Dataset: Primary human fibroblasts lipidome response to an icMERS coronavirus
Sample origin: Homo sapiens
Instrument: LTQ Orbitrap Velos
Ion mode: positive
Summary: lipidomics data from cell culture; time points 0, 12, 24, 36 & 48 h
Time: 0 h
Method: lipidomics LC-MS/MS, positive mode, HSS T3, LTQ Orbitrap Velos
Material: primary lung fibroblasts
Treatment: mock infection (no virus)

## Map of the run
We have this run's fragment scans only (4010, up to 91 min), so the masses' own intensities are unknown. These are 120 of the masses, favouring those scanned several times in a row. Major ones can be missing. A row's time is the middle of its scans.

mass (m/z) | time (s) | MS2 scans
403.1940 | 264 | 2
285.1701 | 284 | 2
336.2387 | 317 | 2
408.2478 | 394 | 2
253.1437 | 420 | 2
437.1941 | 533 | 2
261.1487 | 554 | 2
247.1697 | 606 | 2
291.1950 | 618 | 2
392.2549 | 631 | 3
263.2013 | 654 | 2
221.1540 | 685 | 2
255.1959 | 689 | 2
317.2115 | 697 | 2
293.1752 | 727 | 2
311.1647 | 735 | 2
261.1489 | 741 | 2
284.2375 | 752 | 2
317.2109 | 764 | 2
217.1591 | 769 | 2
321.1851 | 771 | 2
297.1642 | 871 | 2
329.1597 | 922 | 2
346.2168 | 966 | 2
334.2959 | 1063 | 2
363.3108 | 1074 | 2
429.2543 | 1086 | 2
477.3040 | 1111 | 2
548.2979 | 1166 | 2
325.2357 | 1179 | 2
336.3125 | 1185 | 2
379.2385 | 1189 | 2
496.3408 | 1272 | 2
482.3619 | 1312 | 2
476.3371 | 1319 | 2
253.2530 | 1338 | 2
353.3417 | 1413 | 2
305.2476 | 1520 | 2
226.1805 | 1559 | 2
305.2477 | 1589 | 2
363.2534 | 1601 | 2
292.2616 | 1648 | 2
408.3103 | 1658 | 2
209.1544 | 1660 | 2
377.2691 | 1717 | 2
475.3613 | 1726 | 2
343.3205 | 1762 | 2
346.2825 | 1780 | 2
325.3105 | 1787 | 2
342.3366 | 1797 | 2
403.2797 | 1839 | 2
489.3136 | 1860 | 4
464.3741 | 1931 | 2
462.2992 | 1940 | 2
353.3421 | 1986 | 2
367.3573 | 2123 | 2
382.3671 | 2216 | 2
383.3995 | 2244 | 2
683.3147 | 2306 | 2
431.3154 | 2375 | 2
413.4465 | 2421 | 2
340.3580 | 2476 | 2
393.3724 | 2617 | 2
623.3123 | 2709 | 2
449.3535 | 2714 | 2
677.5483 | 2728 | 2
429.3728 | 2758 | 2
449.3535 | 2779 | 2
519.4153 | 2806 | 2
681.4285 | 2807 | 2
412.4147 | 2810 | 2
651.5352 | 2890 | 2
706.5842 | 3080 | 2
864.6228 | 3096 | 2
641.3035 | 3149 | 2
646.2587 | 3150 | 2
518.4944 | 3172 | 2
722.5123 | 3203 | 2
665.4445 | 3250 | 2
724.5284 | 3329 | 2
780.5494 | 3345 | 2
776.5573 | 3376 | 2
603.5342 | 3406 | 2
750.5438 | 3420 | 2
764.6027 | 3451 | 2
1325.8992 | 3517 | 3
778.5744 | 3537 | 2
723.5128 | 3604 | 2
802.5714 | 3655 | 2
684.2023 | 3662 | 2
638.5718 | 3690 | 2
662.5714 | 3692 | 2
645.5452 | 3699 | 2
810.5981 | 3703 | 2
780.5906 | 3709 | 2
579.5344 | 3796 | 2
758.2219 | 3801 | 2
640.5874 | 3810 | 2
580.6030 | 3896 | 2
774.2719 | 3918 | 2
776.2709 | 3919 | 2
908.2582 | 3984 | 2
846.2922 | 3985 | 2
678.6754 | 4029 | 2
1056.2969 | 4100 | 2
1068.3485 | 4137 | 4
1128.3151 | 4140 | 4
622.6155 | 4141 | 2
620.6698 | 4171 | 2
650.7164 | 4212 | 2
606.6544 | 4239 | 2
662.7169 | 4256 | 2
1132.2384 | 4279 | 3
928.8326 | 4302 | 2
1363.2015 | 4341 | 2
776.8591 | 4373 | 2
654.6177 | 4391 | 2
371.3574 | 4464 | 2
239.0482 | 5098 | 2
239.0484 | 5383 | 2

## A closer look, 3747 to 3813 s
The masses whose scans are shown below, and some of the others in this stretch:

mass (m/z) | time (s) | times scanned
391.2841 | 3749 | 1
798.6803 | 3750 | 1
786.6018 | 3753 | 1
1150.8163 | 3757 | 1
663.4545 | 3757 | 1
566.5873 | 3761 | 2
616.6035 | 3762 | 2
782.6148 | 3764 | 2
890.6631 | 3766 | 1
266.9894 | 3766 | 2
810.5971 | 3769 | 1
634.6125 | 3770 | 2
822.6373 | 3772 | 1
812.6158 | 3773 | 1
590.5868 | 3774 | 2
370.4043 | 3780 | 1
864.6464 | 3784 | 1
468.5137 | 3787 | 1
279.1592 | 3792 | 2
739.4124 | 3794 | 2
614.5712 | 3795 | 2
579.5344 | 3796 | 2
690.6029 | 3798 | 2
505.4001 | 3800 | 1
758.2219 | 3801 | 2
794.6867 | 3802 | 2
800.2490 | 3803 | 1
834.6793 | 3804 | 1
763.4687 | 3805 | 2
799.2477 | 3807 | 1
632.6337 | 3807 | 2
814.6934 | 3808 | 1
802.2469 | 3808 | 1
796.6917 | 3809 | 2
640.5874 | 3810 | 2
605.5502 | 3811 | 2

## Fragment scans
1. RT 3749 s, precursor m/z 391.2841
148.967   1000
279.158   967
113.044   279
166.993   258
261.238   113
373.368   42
Ion formula probably C24H39O4+. Some main peaks are unassigned, so the spectrum may be mixed.

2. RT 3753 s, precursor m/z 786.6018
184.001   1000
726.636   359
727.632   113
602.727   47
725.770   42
Ion formula probably C44H85NO8P+. Estimated probability 0.60.
Peak formulas, by exact mass: 184.001 C3H7NO6P+

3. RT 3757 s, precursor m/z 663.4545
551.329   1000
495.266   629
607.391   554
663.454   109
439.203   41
[M+H]+ of C42H63O4P, probably Tris(2,4-di-tert-butylphenyl)phosphate, CC(C)(C)c1ccc(OP(=O)(Oc2ccc(C(C)(C)C)cc2C(C)(C)C)Oc2ccc(C(C)(C)C)cc2C(C)(C)C)c(C(C)(C)C)c1. Estimated probability 0.80. Likely class: Organic phosphoric acids and derivatives.
Structure candidates for C42H63O4P [M+H]+, most likely first: Tris(2,4-di-tert-butylphenyl)phosphate, CC(C)(C)c1ccc(OP(=O)(Oc2ccc(C(C)(C)C)cc2C(C)(C)C)Oc2ccc(C(C)(C)C)cc2C(C)(C)C)c(C(C)(C)C)c1, p=80%; tris(3,5-ditert-butylphenyl) phosphate, CC(C)(C)c1cc(OP(=O)(Oc2cc(C(C)(C)C)cc(C(C)(C)C)c2)Oc2cc(C(C)(C)C)cc(C(C)(C)C)c2)cc(C(C)(C)C)c1, p=4%; none of these, p=16%
Peak formulas, by exact mass: 439.203 C26H32O4P+; 495.266 C30H40O4P+ (C12H24 lost); 551.329 C34H48O4P+ (C8H16 lost); 607.391 C38H56O4P+ (C4H8 lost); 663.454 precursor

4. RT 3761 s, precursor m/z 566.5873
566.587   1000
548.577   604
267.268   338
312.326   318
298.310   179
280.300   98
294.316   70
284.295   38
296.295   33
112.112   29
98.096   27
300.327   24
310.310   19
Likely formula C37H75NO2 ([M+H]+, ion C37H76NO2+). Estimated probability 0.91.
Peak formulas, by exact mass: 98.096 C6H12N+; 112.112 C7H14N+; 267.268 C18H35O+; 280.300 C19H38N+; 284.295 C18H38NO+; 294.316 C20H40N+; 296.295 C19H38NO+; 298.310 C19H40NO+; 300.327 C19H42NO+; 312.326 C20H42NO+; 548.577 C37H74NO+ (H2O lost); 566.587 precursor

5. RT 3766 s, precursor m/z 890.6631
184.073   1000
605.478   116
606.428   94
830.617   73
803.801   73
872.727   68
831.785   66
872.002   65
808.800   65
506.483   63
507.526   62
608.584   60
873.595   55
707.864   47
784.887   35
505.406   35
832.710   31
Fragments are those of a phosphatidylcholine. Mass fits PC 44:6, C52H92NO8P, as [M+H]+.
Peak formulas, by exact mass: 184.073 C5H15NO4P+; 606.428 C35H61NO5P+

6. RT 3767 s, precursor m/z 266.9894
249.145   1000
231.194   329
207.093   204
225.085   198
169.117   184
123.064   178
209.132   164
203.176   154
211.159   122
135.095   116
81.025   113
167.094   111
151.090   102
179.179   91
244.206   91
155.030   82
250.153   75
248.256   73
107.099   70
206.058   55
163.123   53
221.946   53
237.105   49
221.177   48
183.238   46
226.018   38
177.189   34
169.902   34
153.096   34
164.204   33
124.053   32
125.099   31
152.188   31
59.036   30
Reads as inorganic or metal-containing ion. This scan alone may not settle the call. Estimated probability 0.78.

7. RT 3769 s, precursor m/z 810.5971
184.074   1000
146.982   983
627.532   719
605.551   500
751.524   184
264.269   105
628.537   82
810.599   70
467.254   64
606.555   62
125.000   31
The ion is C44H86NNaO8P+. This scan alone may not settle the call. Estimated probability 0.93.
Peak formulas, by exact mass: 146.982 C2H5NaO4P+; 264.269 C18H34N+; 467.254 C23H41NaO6P+; 751.524 C41H77NaO8P+ (C3H9N lost); 810.599 precursor

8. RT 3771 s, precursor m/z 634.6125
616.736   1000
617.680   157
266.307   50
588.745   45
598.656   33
The ion is C41H80NO3+. This scan alone may not settle the call. Some main peaks are unassigned, so the spectrum may be mixed.

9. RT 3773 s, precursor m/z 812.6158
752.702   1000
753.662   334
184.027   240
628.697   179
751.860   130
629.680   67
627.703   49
The ion is C46H87NO8P+. This scan alone may not settle the call. Some main peaks are unassigned, so the spectrum may be mixed.

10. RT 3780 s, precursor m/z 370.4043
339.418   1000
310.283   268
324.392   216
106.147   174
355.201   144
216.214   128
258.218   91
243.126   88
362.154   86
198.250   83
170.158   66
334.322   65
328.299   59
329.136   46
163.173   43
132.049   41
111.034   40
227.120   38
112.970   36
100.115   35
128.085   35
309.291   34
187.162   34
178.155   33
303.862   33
Ion formula probably C24H52NO+. This scan alone may not settle the call.

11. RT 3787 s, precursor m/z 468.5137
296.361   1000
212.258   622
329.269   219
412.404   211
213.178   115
Ion formula probably C31H66NO+. This scan alone may not settle the call.

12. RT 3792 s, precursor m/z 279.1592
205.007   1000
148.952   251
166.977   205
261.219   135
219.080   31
The ion is C16H23O4+. This scan alone may not settle the call. Some main peaks are unassigned, so the spectrum may be mixed.

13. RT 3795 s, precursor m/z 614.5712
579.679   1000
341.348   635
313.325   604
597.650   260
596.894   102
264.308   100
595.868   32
The ion is C37H76NO5+. This scan alone may not settle the call. Some main peaks are unassigned, so the spectrum may be mixed.

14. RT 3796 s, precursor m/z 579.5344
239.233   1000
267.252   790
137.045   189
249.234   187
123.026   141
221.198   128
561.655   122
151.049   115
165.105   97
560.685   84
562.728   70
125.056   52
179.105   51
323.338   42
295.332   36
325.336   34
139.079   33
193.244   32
The ion is C37H71O4+. This scan alone may not settle the call. Some main peaks are unassigned, so the spectrum may be mixed.

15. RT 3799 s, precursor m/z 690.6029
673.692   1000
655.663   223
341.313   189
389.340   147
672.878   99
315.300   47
Ion formula probably C43H80NO5+. Some main peaks are unassigned, so the spectrum may be mixed.

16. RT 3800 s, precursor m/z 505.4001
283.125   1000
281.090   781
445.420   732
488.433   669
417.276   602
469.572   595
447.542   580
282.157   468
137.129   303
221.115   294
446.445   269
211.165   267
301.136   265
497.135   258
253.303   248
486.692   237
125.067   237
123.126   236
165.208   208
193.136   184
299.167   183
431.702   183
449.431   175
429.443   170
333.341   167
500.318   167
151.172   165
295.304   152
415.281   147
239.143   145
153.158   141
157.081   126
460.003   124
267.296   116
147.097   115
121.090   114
Ion formula probably C30H53N2O4+. This scan alone may not settle the call. Some main peaks are unassigned, so the spectrum may be mixed.

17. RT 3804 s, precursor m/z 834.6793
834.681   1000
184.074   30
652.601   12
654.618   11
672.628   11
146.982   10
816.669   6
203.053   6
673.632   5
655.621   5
Mass differences fit H2O to 816.669, C6H10O5 to 672.628, C6H12O6 to 654.618.

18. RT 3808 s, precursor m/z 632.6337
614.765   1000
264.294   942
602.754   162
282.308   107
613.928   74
Ion formula probably C42H82NO2+. This scan alone may not settle the call. Some main peaks are unassigned, so the spectrum may be mixed.

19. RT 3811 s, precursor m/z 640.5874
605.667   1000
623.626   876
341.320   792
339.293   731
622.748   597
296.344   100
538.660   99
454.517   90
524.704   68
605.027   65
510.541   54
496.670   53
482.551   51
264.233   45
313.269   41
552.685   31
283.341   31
Ion formula probably C39H78NO5+. Some main peaks are unassigned, so the spectrum may be mixed.

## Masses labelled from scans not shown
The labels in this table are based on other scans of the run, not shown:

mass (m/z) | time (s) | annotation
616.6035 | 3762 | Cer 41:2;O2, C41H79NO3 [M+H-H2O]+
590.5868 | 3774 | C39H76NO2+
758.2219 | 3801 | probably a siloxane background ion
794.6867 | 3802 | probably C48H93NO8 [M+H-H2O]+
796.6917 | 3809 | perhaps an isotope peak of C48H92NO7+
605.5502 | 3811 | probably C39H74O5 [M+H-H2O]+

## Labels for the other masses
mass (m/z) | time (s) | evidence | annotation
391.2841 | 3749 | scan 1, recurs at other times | tentatively C24H39O4+ (the spectrum may be mixed) (perhaps background, or a peak's tail)
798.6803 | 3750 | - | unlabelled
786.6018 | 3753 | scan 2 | tentatively C44H85NO8P+
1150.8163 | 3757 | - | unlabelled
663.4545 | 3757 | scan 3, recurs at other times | likely Tris(2,4-di-tert-butylphenyl)phosphate, C42H63O4P [M+H]+, usually a lab contaminant (perhaps background, or a peak's tail)
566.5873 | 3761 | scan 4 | probably C37H75NO2 [M+H]+
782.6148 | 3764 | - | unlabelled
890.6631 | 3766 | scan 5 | PC 44:6, C52H92NO8P [M+H]+
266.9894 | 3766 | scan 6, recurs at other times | probably an inorganic or metal-containing ion (perhaps background, or a peak's tail)
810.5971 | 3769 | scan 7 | probably C44H86NNaO8P+
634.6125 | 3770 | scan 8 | probably C41H80NO3+ (the spectrum may be mixed)
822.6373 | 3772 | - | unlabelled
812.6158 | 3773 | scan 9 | probably C46H87NO8P+ (the spectrum may be mixed)
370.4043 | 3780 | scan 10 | tentatively C24H52NO+
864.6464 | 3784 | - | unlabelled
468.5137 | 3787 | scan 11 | tentatively C31H66NO+
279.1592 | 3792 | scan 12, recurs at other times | probably C16H23O4+ (the spectrum may be mixed) (perhaps background, or a peak's tail)
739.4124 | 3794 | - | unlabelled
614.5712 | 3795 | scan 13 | probably C37H76NO5+ (the spectrum may be mixed)
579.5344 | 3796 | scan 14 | probably C37H71O4+ (the spectrum may be mixed)
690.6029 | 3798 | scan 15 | tentatively C43H80NO5+ (the spectrum may be mixed)
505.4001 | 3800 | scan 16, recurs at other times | tentatively C30H53N2O4+ (the spectrum may be mixed) (perhaps background, or a peak's tail)
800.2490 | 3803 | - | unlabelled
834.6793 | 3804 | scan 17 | unlabelled
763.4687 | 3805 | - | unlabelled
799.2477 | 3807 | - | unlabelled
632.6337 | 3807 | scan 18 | tentatively C42H82NO2+ (the spectrum may be mixed)
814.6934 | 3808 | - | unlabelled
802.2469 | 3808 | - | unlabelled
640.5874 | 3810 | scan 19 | tentatively C39H78NO5+ (the spectrum may be mixed)